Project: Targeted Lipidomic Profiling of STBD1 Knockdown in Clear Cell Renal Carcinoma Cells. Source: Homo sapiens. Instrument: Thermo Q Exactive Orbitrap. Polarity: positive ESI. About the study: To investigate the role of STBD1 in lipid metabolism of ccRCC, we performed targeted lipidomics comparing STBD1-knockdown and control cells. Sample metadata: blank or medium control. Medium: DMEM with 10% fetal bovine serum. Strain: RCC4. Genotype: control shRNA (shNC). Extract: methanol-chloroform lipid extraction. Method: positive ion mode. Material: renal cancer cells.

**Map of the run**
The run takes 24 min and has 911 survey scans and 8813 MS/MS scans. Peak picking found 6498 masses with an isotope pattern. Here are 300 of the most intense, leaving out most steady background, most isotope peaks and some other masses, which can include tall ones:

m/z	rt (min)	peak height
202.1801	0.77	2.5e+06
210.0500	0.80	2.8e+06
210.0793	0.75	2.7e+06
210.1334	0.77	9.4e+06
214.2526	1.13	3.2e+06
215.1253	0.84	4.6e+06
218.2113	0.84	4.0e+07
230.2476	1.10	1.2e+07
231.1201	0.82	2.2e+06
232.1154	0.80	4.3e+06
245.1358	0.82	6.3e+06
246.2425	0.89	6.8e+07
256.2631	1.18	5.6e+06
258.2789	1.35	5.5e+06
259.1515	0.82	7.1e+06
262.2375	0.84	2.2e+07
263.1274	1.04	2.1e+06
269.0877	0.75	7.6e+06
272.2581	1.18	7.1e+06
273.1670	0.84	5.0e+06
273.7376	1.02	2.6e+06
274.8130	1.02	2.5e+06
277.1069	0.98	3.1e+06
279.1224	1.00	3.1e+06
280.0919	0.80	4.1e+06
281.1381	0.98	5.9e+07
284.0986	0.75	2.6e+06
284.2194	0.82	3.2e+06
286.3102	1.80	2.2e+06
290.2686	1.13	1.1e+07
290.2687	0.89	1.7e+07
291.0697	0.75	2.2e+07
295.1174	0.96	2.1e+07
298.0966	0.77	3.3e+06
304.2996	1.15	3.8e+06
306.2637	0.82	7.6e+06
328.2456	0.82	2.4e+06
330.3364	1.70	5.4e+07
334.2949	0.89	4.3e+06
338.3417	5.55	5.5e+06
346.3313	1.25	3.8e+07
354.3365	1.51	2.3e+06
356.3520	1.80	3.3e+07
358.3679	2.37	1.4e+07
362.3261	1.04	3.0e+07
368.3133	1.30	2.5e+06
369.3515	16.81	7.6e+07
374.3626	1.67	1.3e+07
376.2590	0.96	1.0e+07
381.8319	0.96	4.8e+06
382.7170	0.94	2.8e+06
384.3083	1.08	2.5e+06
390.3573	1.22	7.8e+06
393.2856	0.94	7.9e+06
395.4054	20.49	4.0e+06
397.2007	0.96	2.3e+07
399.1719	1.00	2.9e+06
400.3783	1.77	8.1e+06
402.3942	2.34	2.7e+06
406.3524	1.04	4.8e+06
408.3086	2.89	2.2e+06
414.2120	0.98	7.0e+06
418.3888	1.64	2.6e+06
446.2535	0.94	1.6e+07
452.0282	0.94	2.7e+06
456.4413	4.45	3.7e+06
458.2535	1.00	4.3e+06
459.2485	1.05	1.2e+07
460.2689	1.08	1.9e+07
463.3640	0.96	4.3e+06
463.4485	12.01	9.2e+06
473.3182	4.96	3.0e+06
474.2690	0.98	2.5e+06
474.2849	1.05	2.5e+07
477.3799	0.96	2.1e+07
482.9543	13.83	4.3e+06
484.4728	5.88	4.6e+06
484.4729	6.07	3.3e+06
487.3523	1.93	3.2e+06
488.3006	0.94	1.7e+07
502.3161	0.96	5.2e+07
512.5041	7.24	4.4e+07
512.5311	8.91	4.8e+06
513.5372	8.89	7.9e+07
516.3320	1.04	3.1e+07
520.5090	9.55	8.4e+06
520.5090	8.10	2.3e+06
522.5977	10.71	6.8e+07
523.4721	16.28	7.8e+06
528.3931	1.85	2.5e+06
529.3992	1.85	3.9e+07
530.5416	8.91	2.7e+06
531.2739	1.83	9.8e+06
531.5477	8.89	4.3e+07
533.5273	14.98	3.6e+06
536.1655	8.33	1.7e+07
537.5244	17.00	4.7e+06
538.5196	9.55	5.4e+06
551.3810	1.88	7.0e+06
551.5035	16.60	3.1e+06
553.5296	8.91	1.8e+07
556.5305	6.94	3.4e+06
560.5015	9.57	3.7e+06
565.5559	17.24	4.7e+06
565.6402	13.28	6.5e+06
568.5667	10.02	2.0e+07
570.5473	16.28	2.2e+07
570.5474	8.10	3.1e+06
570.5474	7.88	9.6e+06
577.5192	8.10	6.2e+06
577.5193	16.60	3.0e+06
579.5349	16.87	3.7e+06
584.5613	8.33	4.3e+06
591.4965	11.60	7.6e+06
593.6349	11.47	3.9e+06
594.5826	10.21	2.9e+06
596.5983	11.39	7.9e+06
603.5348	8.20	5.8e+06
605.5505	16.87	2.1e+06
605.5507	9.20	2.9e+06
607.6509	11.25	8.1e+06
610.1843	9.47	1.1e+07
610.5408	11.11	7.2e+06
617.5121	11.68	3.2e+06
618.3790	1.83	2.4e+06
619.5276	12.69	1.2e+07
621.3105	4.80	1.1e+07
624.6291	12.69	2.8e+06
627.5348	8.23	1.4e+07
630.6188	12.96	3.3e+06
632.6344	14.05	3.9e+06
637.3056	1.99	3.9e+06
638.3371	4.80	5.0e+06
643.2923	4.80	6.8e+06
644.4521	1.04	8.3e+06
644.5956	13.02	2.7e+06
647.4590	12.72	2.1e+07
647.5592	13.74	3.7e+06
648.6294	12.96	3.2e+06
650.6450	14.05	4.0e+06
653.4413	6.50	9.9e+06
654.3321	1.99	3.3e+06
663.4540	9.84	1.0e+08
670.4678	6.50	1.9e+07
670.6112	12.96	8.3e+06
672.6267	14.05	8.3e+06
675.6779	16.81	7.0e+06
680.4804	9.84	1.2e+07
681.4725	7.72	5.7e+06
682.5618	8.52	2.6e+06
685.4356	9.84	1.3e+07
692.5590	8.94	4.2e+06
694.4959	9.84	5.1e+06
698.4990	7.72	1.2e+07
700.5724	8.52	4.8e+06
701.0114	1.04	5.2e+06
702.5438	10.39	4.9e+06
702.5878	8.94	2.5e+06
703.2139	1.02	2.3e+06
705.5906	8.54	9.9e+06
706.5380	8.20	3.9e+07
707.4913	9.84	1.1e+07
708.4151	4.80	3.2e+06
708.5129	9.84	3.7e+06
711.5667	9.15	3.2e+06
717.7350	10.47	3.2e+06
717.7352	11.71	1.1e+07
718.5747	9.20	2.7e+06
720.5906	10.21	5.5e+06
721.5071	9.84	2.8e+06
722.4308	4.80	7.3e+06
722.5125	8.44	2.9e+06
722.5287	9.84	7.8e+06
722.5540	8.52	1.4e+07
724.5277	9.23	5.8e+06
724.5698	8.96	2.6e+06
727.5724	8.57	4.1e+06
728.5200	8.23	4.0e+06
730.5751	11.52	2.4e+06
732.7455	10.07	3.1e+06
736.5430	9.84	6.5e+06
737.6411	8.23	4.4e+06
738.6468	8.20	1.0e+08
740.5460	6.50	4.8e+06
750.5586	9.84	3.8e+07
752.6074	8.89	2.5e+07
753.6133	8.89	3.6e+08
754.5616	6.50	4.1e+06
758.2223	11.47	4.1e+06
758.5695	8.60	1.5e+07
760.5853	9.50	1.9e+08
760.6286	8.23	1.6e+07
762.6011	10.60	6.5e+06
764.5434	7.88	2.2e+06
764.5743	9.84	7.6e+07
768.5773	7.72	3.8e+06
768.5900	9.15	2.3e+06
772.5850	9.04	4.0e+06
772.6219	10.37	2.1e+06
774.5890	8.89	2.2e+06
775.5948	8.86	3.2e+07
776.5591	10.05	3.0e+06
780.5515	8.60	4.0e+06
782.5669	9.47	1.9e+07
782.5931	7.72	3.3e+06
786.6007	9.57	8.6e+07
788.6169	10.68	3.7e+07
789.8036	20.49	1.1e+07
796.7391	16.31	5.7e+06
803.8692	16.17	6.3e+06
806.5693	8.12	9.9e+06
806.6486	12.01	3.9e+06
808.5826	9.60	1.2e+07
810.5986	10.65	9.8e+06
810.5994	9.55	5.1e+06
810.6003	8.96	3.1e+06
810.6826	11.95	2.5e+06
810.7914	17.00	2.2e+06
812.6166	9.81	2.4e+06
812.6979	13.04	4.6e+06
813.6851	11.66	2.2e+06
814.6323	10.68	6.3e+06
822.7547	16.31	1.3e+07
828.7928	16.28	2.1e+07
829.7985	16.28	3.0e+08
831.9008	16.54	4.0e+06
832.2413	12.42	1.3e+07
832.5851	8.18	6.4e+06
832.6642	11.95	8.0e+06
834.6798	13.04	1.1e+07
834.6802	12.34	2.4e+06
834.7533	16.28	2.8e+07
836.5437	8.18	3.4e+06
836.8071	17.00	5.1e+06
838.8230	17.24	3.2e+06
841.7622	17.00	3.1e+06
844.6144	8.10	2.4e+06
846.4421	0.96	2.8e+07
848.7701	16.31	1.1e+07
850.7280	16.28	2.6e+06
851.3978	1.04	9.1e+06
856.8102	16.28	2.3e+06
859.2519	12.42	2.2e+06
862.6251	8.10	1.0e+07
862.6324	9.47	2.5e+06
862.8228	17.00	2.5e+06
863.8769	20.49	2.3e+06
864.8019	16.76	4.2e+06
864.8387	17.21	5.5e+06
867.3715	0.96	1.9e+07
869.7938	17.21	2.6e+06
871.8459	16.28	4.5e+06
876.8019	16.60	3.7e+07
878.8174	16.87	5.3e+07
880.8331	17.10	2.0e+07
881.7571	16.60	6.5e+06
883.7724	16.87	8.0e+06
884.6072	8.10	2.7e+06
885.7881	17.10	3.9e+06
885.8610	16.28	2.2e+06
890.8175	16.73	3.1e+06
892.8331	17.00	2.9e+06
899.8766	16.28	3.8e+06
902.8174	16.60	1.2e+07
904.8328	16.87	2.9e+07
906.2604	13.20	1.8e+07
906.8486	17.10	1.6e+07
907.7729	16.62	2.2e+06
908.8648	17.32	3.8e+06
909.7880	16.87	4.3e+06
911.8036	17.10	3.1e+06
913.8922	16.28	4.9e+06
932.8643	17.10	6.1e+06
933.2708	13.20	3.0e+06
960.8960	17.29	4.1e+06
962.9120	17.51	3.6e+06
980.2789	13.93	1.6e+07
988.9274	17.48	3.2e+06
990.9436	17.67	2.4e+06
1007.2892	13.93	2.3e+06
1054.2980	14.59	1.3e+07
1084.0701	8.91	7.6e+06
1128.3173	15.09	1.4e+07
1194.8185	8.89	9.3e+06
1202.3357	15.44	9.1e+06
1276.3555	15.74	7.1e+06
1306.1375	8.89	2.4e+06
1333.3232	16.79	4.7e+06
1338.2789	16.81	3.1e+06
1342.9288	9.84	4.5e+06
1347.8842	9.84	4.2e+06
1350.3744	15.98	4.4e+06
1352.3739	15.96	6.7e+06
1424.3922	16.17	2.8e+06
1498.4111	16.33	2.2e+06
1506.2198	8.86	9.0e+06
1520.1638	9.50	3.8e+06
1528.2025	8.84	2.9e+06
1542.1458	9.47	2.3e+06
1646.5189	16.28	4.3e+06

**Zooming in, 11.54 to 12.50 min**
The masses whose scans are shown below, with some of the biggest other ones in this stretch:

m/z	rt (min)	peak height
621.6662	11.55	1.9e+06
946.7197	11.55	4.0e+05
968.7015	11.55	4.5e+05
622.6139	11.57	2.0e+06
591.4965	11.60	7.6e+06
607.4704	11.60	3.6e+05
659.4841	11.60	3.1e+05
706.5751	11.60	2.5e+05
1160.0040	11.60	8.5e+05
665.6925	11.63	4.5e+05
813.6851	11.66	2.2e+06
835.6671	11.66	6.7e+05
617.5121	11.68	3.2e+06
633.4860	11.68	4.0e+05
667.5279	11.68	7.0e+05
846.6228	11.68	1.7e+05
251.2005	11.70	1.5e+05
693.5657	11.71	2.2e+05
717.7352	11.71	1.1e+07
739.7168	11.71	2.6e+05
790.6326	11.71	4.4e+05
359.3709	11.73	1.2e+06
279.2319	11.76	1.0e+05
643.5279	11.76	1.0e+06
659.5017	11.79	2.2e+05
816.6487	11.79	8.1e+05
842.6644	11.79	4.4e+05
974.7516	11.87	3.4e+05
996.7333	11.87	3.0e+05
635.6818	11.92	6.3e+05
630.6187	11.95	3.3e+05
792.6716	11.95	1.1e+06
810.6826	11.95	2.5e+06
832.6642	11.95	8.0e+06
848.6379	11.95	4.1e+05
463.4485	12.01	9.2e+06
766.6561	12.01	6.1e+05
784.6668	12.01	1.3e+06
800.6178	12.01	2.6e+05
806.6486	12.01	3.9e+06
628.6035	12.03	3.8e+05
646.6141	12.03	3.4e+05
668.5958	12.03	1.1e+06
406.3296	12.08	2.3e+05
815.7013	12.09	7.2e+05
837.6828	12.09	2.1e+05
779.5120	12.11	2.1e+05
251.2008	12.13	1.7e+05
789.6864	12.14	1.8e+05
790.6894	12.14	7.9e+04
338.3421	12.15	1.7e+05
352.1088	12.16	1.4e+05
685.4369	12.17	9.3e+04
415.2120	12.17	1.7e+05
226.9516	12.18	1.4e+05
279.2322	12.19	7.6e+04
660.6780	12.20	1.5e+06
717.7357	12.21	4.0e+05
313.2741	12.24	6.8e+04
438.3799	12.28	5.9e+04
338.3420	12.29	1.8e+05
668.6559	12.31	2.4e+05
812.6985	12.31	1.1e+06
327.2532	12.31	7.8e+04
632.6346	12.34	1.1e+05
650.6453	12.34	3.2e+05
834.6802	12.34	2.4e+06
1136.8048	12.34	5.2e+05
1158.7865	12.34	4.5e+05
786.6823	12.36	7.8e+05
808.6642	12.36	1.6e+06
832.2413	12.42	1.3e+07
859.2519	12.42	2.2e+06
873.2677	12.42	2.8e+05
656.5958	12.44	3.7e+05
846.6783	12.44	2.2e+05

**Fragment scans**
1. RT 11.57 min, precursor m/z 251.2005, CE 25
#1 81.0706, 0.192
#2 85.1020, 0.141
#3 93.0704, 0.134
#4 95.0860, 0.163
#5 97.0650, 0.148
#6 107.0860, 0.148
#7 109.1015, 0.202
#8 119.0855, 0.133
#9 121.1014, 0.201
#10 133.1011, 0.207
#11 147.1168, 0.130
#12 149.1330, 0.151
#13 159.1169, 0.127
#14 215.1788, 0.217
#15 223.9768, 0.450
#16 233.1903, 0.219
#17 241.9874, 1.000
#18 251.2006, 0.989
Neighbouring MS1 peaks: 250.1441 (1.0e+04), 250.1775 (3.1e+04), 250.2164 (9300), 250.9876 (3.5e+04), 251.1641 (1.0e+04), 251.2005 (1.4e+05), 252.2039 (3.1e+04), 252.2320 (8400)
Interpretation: The ion is C16H27O2+. (p = 0.91).
Fragment ions:
  81.0706 C6H9+
  85.1020 C6H13+
  93.0704 C7H9+
  95.0860 C7H11+
  97.0650 C6H9O+
  107.0860 C8H11+
  109.1015 C8H13+
  119.0855 C9H11+
  121.1014 C9H13+
  133.1011 C10H13+
  147.1168 C11H15+
  149.1330 C11H17+
  233.1903 C16H25O+ loss of H2O
  251.2006 C16H27O2+ (precursor)

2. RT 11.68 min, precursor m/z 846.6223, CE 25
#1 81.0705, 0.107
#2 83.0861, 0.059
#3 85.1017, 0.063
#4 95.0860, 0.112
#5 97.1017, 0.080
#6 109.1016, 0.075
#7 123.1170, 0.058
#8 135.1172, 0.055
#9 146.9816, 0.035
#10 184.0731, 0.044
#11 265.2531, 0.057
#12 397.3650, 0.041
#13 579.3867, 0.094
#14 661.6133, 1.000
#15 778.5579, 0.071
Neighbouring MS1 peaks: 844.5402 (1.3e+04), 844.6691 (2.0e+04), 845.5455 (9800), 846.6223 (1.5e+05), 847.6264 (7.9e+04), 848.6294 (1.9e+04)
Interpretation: The ion is C46H89NO10P+.

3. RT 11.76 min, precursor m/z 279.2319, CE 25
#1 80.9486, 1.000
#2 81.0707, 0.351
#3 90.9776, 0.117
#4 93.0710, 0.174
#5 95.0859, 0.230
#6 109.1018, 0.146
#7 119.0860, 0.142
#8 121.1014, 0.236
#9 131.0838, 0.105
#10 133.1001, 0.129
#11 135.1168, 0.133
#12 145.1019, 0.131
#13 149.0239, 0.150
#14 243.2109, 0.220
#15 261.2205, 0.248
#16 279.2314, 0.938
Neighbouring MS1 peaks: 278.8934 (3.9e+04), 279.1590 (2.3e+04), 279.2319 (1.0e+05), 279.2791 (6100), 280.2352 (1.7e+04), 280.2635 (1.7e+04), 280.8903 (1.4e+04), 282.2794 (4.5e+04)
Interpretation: Mass differences fit 2 H2O to 243.2109. Low-mass fragments fit 121.1014 C9H13+, 119.0860 C9H11+, 109.1018 C8H13+, 95.0859 C7H11+, 81.0707 C6H9+. Formula: undetermined. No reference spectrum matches.

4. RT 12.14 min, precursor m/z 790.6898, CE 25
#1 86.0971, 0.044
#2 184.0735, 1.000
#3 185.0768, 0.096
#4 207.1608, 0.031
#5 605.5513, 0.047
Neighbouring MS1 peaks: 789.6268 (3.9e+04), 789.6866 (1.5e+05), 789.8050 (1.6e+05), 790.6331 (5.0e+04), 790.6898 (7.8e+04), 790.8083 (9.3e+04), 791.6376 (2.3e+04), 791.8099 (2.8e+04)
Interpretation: Lipid SM 40:0;O2 (C45H93N2O6P, [M+H]+); chains and positions are not fixed. What was isolated is the M+1 isotope of that ion. (p = 0.90) The spectrum may be mixed.

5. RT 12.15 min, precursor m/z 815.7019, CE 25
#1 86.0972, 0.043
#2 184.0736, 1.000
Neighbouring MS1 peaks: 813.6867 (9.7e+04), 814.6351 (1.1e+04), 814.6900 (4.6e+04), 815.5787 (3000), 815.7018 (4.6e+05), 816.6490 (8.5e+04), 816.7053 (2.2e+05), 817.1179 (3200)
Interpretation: Lipid SM 42:1;O2 (C47H95N2O6P, [M+H]+); chains and positions are not fixed. (p = 0.92).
Fragment ions:
  86.0972 C5H12N+
  184.0736 C5H15NO4P+

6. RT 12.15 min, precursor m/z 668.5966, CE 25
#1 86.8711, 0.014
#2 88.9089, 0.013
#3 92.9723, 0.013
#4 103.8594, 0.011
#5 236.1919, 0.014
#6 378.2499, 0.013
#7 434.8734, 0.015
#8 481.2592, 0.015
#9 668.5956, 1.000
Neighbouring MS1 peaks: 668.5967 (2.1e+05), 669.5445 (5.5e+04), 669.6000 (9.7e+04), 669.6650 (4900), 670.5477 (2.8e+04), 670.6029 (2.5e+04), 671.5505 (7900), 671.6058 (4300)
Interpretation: Likely inorganic or metal-containing ion. (p = 0.65)

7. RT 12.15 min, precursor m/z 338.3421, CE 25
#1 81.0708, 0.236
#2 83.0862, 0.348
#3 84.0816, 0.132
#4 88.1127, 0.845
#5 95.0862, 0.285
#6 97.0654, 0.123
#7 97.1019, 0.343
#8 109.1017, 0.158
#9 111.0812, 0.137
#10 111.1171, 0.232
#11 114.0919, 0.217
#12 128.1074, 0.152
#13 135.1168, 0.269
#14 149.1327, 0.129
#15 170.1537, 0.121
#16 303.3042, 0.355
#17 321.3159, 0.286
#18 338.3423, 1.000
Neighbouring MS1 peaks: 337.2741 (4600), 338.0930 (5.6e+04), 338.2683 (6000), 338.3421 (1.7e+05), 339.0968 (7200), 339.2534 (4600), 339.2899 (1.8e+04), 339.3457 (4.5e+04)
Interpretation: Likely formula C22H43NO ([M+H]+, ion C22H44NO+). (p = 0.89).
Fragment ions:
  81.0708 C6H9+
  83.0862 C6H11+
  84.0816 C5H10N+
  88.1127 C5H14N+
  95.0862 C7H11+
  97.0654 C6H9O+
  97.1019 C7H13+
  109.1017 C8H13+
  111.0812 C7H11O+
  111.1171 C8H15+
  114.0919 C6H12NO+
  128.1074 C7H14NO+
  135.1168 C10H15+
  149.1327 C11H17+
  321.3159 C22H41O+ loss of NH3
  338.3423 C22H44NO+ (precursor)

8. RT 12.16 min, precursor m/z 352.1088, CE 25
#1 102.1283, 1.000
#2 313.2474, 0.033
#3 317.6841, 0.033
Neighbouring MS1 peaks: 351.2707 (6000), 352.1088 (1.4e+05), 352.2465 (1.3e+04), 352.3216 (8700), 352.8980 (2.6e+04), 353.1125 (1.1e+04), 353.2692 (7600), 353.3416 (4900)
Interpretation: Low-mass fragments fit 102.1283 C6H16N+. Formula candidates: C9H22NO13+ 0.48. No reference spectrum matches.

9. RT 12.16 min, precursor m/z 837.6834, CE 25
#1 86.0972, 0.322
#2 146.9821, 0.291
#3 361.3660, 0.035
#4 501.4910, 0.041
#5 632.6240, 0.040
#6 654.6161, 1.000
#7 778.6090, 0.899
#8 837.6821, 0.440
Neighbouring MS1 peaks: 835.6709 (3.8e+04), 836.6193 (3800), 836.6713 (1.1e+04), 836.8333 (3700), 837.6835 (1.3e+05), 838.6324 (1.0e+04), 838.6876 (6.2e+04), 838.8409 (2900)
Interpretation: Comes out with scan 5, and together they fit one molecule, C47H95N2O6P, as [M+H]+ there and [M+Na]+ here. The ion is then C47H95N2NaO6P+.

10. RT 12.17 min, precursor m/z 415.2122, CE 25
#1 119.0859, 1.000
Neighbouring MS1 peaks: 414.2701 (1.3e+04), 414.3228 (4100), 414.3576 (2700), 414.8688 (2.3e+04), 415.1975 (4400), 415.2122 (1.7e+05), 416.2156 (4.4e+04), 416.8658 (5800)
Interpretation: Ion formula probably C24H31O6+. (p = 0.54).
Fragment ions:
  119.0859 C9H11+
Possible structures for C24H30O6 [M+H]+ (probability):
  Dimethyldibenzylidene sorbitol, Cc1ccc(C2OC3COC(c4ccc(C)c(C)c4)OC3C(C(O)CO)O2)cc1C, p=0.27
  not listed, p=0.73

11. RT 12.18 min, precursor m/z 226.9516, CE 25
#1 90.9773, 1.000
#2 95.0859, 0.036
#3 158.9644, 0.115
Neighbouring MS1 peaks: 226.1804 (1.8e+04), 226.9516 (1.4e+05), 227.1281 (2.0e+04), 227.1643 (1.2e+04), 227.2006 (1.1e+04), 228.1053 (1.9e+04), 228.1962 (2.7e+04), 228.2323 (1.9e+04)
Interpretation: Likely salt cluster ion. (p = 0.97)

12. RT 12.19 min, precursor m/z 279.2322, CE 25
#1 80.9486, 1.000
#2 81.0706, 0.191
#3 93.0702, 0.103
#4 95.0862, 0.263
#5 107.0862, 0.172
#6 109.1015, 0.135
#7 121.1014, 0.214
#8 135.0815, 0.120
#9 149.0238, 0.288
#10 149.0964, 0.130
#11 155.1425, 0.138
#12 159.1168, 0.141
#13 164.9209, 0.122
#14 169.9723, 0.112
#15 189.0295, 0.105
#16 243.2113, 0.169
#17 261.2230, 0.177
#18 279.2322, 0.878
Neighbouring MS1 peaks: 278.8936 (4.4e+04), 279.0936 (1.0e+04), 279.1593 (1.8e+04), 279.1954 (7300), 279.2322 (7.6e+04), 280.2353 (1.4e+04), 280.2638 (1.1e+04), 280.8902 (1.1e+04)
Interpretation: The ion is C18H31O2+. The spectrum may be mixed.

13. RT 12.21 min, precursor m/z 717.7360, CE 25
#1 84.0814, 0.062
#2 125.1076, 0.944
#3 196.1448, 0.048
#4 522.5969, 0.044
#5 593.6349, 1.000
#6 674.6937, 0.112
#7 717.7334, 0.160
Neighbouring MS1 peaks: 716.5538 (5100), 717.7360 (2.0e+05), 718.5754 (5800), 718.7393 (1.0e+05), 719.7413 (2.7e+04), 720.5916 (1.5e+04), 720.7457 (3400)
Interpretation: Low-mass fragments fit 125.1076 C7H13N2+, 84.0814 C5H10N+. Formula: undetermined. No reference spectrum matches.

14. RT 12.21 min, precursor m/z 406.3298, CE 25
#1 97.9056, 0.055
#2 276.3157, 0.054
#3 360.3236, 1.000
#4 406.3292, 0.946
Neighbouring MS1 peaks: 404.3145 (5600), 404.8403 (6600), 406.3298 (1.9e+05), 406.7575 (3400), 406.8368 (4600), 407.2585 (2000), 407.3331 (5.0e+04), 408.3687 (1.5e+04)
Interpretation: Ion formula probably C23H45NNaO3+. A better scan would help confirm this.

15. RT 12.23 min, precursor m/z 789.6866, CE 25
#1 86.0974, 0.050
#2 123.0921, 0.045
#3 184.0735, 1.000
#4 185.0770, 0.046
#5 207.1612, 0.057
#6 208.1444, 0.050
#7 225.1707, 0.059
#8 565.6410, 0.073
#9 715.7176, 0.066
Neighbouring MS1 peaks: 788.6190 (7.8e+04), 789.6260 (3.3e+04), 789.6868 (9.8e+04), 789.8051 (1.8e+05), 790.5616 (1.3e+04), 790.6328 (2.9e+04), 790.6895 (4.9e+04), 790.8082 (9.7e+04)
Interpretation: Likely formula C45H93N2O6P ([M+H]+, ion C45H94N2O6P+). (p = 0.89) The spectrum may be mixed.
Fragment ions:
  86.0974 C5H12N+
  123.0921 C7H11N2+
  184.0735 C5H15NO4P+
  565.6410 C38H81N2+

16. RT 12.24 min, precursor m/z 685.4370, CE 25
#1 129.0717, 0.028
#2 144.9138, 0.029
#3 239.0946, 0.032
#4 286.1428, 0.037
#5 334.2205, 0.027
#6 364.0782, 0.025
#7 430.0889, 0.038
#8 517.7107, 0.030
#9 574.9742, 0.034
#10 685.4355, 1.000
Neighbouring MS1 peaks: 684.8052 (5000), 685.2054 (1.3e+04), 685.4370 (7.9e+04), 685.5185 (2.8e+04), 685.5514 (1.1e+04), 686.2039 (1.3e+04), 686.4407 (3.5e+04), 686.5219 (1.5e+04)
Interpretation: The ion is C42H63NaO4P+. This ion alone may not settle the call.

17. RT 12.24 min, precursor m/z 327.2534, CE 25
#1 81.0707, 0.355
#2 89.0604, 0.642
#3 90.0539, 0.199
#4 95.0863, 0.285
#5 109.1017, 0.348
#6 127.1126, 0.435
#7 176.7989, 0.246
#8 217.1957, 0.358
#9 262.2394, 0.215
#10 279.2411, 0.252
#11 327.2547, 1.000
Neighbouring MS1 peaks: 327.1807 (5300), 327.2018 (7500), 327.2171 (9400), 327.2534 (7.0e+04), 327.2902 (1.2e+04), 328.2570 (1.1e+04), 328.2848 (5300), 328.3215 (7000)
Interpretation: Likely formula C19H34O4 ([M+H]+, ion C19H35O4+). (p = 0.89).
Fragment ions:
  81.0707 C6H9+
  95.0863 C7H11+
  109.1017 C8H13+
  127.1126 C8H15O+
  217.1957 C16H25+
  327.2547 C19H35O4+ (precursor)

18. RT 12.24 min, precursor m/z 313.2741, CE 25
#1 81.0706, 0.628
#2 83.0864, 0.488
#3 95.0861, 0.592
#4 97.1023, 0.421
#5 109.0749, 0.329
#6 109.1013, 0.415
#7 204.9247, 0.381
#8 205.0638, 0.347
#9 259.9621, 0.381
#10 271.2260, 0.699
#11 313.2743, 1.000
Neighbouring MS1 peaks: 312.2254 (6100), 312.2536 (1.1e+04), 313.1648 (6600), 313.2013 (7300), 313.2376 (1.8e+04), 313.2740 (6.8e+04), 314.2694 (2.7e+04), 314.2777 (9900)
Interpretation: The ion is C19H37O3+. (p = 0.96).
Fragment ions:
  81.0706 C6H9+
  83.0864 C6H11+
  95.0861 C7H11+
  97.1023 C7H13+
  109.1013 C8H13+
  313.2743 C19H37O3+ (precursor)
Possible structures for C19H38O4 [M+H-H2O]+ (probability):
  2,4-dihydroxyheptadecyl acetate, CCCCCCCCCCCCCC(O)CC(O)COC(C)=O, p=0.11
  not listed, p=0.89

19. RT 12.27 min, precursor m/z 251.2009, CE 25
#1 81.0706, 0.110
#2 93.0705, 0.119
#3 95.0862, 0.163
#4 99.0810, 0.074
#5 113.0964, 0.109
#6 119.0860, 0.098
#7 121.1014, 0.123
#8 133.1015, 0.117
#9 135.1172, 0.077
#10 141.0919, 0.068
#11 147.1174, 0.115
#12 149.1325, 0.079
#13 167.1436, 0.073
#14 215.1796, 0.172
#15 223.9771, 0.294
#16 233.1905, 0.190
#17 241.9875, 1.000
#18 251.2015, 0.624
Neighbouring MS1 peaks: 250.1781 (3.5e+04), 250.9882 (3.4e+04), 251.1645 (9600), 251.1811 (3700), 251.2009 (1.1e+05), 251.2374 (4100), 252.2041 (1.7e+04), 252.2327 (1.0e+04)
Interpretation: The ion is C16H27O2+.

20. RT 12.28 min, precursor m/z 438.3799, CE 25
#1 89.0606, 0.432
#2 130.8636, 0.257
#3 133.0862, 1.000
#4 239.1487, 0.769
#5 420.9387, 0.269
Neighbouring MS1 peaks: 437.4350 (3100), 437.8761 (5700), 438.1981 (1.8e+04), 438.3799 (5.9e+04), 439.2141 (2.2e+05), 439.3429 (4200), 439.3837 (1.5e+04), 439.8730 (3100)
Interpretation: Likely formula C23H48O6 ([M+NH4]+, ion C23H52NO6+). A better scan would help confirm this. (p = 0.74).
Possible structures for C23H48O6 [M+NH4]+ (probability):
  2-[2-[2-[2-(2-tridecoxyethoxy)ethoxy]ethoxy]ethoxy]ethanol, CCCCCCCCCCCCCOCCOCCOCCOCCOCCO, p=0.17
  not listed, p=0.83

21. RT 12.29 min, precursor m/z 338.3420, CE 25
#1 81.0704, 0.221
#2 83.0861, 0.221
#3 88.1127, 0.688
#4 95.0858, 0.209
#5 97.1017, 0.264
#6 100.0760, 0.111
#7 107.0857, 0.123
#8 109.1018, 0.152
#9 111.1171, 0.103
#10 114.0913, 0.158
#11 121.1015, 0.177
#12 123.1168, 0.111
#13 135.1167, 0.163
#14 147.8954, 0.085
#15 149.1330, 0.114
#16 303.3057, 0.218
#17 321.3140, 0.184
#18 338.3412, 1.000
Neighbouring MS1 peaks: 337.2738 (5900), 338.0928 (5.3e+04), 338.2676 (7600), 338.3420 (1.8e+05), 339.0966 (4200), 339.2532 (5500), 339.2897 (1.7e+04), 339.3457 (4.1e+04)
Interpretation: Mass differences fit H2O + NH3 to 303.3057. Formula candidates: C22H44NO+ 0.95. The first would be C22H43NO as [M+H]+. Assuming C22H44NO+: assigned ions: 303.3057 C22H39+, 149.1330 C11H17+, 135.1167 C10H15+, 123.1168 C9H15+, 121.1015 C9H13+, 114.0913 C6H12NO+, 111.1171 C8H15+, 109.1018 C8H13+, 107.0857 C8H11+, 100.0760 C5H10NO+, 97.1017 C7H13+, 95.0858 C7H11+, 88.1127 C5H14N+, 83.0861 C6H11+, 81.0704 C6H9+. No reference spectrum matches.

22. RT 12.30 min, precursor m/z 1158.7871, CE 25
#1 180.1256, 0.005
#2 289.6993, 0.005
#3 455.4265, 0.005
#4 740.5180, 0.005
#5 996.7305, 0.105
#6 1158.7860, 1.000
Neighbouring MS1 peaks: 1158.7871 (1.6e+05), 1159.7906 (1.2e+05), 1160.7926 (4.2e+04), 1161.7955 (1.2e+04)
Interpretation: Ion formula probably C60H113NNaO18+. (p = 0.53).
Fragment ions:
  740.5180 C37H74NO13+
  1158.7860 C60H113NNaO18+ (precursor)
Possible structures for C60H113NO18 [M+Na]+ (probability):
  CCCCCCCCCCCCCC=CC(O)C(COC1OC(CO)C(O)C(OC2OC(CO)C(O)C(O)C2O)C1OC1OC(CO)C(O)C(O)C1O)NC(=O)CCCCCCCCCCCCCCCCCCCCCCC, p=0.35
  CCCCCCCCCCCCCC=CC(O)C(COC1OC(CO)C(OC2OC(CO)C(OC3OC(CO)C(O)C(O)C3O)C(O)C2O)C(O)C1O)NC(=O)CCCCCCCCCCCCCCCCCCCCCCC, p=0.05
  CCCCCCCCCCCCCC=CC(O)C(COC1OC(COC2OC(CO)C(OC3OC(CO)C(O)C(O)C3O)C(O)C2O)C(O)C(O)C1O)NC(=O)CCCCCCCCCCCCCCCCCCCCCCC, p=0.03
  iGb3Cer d18:1/24:0, CCCCCCCCCCCCCC=CC(O)C(COC1OC(CO)C(OC2OC(CO)C(O)C(OC3OC(CO)C(O)C(O)C3O)C2O)C(O)C1O)NC(=O)CCCCCCCCCCCCCCCCCCCCCCC, p=0.03
  not listed, p=0.54

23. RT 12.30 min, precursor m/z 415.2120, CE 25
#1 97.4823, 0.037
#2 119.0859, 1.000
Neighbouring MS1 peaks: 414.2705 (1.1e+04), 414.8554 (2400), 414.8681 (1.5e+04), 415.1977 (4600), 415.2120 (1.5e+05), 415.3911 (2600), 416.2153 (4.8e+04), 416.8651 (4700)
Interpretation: Ion formula probably C24H31O6+. A better scan would help confirm this. (p = 0.90).
Fragment ions:
  119.0859 C9H11+
Possible structures (probability):
  Schizandrin, COc1cc2c(c(OC)c1OC)-c1c(cc(OC)c(OC)c1OC)CC(C)(O)C(C)C2 as [M+H-H2O]+, p=0.28
  Dimethyldibenzylidene sorbitol, Cc1ccc(C2OC3COC(c4ccc(C)c(C)c4)OC3C(C(O)CO)O2)cc1C as [M+H]+, p=0.07
  CCc1ccc(C2OC3COC(c4ccc(CC)cc4)OC3C(C(O)CO)O2)cc1 as [M+H]+, p=0.03
  not listed, p=0.62

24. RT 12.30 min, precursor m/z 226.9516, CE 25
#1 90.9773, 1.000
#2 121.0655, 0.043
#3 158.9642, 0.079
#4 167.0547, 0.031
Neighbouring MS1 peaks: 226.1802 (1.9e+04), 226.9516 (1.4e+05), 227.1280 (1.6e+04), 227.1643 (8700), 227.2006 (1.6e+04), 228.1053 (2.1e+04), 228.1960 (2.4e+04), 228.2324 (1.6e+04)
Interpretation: Likely salt cluster ion. (p = 0.97)

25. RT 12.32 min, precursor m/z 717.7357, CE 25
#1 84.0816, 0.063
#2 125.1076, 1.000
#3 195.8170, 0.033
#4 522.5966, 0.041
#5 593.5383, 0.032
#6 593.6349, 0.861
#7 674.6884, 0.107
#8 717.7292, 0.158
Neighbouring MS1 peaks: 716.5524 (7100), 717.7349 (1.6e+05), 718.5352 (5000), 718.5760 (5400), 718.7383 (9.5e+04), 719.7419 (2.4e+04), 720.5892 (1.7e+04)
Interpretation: Low-mass fragments fit 125.1076 C7H13N2+, 84.0816 C5H10N+. Formula: undetermined. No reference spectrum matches.

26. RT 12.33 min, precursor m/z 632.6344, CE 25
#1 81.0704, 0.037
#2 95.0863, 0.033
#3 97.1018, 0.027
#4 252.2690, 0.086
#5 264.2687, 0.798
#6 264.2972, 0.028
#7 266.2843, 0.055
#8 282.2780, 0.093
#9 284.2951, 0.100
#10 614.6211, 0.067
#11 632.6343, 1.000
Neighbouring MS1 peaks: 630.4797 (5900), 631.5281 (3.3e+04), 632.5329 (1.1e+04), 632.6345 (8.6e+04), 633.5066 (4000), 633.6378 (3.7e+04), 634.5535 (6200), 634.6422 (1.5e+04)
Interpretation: The ion is C42H82NO2+.

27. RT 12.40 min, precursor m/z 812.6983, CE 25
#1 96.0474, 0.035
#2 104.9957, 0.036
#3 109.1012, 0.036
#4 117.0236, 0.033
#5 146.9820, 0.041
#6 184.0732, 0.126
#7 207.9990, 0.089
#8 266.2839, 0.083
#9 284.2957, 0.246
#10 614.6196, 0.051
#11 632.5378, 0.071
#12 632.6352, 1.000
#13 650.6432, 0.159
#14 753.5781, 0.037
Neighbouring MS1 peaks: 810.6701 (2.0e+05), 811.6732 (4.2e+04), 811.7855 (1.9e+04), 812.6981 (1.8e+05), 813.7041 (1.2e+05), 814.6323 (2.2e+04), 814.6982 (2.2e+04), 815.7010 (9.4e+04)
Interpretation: Formula: undetermined. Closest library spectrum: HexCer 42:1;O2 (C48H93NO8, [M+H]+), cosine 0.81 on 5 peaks; too weak to name it.

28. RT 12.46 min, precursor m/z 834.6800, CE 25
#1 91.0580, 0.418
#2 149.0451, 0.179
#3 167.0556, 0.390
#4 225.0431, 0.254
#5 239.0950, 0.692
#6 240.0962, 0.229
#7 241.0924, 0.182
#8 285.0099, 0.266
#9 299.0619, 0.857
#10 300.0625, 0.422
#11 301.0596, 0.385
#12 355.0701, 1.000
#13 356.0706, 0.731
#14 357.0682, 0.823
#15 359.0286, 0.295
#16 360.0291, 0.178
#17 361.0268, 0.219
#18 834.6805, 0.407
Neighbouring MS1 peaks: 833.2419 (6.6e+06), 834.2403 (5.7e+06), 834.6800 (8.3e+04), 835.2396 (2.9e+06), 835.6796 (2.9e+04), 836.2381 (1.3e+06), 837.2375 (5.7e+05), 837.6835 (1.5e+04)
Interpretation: The ion is C48H93NNaO8+. This ion alone may not settle the call. The spectrum may be mixed.

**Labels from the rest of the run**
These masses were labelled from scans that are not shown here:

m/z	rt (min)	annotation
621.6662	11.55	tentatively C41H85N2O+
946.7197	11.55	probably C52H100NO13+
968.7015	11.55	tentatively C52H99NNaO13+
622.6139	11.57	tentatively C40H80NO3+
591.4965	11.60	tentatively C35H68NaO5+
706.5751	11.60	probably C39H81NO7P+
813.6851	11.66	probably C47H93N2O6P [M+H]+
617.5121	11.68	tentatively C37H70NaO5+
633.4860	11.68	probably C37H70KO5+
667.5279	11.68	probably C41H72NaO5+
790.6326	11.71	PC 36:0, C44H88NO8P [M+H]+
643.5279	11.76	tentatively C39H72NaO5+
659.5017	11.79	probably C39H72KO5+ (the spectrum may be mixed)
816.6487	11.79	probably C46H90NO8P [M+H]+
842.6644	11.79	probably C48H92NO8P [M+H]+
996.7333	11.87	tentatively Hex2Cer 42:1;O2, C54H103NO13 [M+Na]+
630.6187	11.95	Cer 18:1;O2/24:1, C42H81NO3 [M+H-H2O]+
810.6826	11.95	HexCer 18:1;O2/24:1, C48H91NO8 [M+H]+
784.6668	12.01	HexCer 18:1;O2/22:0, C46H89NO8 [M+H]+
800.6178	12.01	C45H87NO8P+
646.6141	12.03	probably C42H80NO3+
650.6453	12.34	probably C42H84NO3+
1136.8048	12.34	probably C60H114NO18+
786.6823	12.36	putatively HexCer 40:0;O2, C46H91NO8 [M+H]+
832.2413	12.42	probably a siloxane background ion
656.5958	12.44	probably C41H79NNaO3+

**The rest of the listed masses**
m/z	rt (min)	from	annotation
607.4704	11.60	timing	probably [M+K]+ of the molecule that gives 591.4965 (tentatively C35H68O5)
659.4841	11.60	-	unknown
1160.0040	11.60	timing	probably [2M+Na]+ of the molecule that gives 591.4965 (tentatively C35H68O5)
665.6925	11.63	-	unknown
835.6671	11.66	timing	probably [M+Na]+ of the molecule that gives 813.6851 (C47H93N2O6P)
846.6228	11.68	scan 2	probably C46H89NO10P+
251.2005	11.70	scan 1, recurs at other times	C16H27O2+ (perhaps background, or a peak's tail)
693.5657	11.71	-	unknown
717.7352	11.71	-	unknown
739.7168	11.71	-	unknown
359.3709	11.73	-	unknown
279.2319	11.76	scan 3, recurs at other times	unknown (perhaps background, or a peak's tail)
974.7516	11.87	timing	probably [M+H]+ of the molecule that gives 996.7333 (tentatively Hex2Cer 42:1;O2)
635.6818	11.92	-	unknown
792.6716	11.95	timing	probably [M+H-H2O]+ of the molecule that gives 810.6826 (HexCer 18:1;O2/24:1)
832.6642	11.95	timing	probably [M+Na]+ of the molecule that gives 810.6826 (HexCer 18:1;O2/24:1)
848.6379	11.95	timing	probably [M+K]+ of the molecule that gives 810.6826 (HexCer 18:1;O2/24:1)
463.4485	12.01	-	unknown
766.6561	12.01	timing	probably [M+H-H2O]+ of the molecule that gives 784.6668 (HexCer 18:1;O2/22:0)
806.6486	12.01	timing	probably [M+Na]+ of the molecule that gives 784.6668 (HexCer 18:1;O2/22:0)
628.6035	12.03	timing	probably [M+H-H2O]+ of the molecule that gives 646.6141 (C42H79NO3)
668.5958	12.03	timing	probably [M+Na]+ of the molecule that gives 646.6141 (C42H79NO3)
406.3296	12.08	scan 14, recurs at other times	tentatively C23H45NNaO3+ (perhaps background, or a peak's tail)
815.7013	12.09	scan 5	SM 42:1;O2, C47H95N2O6P [M+H]+
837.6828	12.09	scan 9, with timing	probably [M+Na]+ of the molecule that gives 815.7013 (SM 42:1;O2)
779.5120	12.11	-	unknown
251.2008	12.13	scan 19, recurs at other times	probably C16H27O2+ (perhaps background, or a peak's tail)
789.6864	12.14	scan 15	probably C45H93N2O6P [M+H]+ (the spectrum may be mixed)
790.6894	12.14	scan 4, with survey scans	probably an isotope peak of 789.6864
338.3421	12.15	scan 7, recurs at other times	probably C22H43NO [M+H]+ (perhaps background, or a peak's tail)
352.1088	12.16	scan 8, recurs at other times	unknown (perhaps background, or a peak's tail)
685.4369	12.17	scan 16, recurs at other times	probably C42H63NaO4P+ (perhaps background, or a peak's tail)
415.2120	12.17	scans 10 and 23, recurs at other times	tentatively C24H31O6+ (perhaps background, or a peak's tail)
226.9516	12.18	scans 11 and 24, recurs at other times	probably a salt cluster ion (perhaps background, or a peak's tail)
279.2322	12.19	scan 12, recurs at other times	probably C18H31O2+ (the spectrum may be mixed) (perhaps background, or a peak's tail)
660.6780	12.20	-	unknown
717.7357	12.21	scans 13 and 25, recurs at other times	unknown (perhaps background, or a peak's tail)
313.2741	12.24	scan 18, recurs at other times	C19H37O3+ (perhaps background, or a peak's tail)
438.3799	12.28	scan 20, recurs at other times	probably C23H48O6 [M+NH4]+ (perhaps background, or a peak's tail)
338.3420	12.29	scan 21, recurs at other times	unknown (perhaps background, or a peak's tail)
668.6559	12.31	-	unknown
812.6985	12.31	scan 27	unknown
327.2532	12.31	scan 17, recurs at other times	probably C19H34O4 [M+H]+ (perhaps background, or a peak's tail)
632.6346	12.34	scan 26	probably C42H82NO2+
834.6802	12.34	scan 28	probably C48H93NNaO8+ (the spectrum may be mixed)
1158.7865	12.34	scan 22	tentatively C60H113NNaO18+
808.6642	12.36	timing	probably [M+Na]+ of the molecule that gives 786.6823 (putatively HexCer 40:0;O2)
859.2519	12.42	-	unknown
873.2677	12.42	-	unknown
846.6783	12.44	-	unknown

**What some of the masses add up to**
- At 11.60 min, 3 masses probably come from one molecule, C35H68O5: 591.4965 [M+Na]+, 607.4704 [M+K]+ and 1160.0040 [2M+Na]+.
- At 11.66 min, 2 masses probably come from one molecule, C47H93N2O6P: 813.6851 [M+H]+ and 835.6671 [M+Na]+.
- At 11.87 min, 2 masses probably come from one molecule, tentatively Hex2Cer 42:1;O2 (C54H103NO13): 996.7333 [M+Na]+ and 974.7516 [M+H]+.
- At 11.95 min, 4 masses probably come from one molecule, HexCer 18:1;O2/24:1 (C48H91NO8): 810.6826 [M+H]+, 832.6642 [M+Na]+, 848.6379 [M+K]+ and 792.6716 [M+H-H2O]+.
- At 12.01 min, 3 masses probably come from one molecule, HexCer 18:1;O2/22:0 (C46H89NO8): 784.6668 [M+H]+, 806.6486 [M+Na]+ and 766.6561 [M+H-H2O]+.
- At 12.03 min, 3 masses probably come from one molecule, C42H79NO3: 646.6141 [M+H]+, 668.5958 [M+Na]+ and 628.6035 [M+H-H2O]+.
- At 12.09 min, 2 masses probably come from one molecule, SM 42:1;O2 (C47H95N2O6P): 815.7013 [M+H]+ and 837.6828 [M+Na]+.
- At 12.36 min, 2 masses probably come from one molecule, putatively HexCer 40:0;O2 (C46H91NO8): 786.6823 [M+H]+ and 808.6642 [M+Na]+.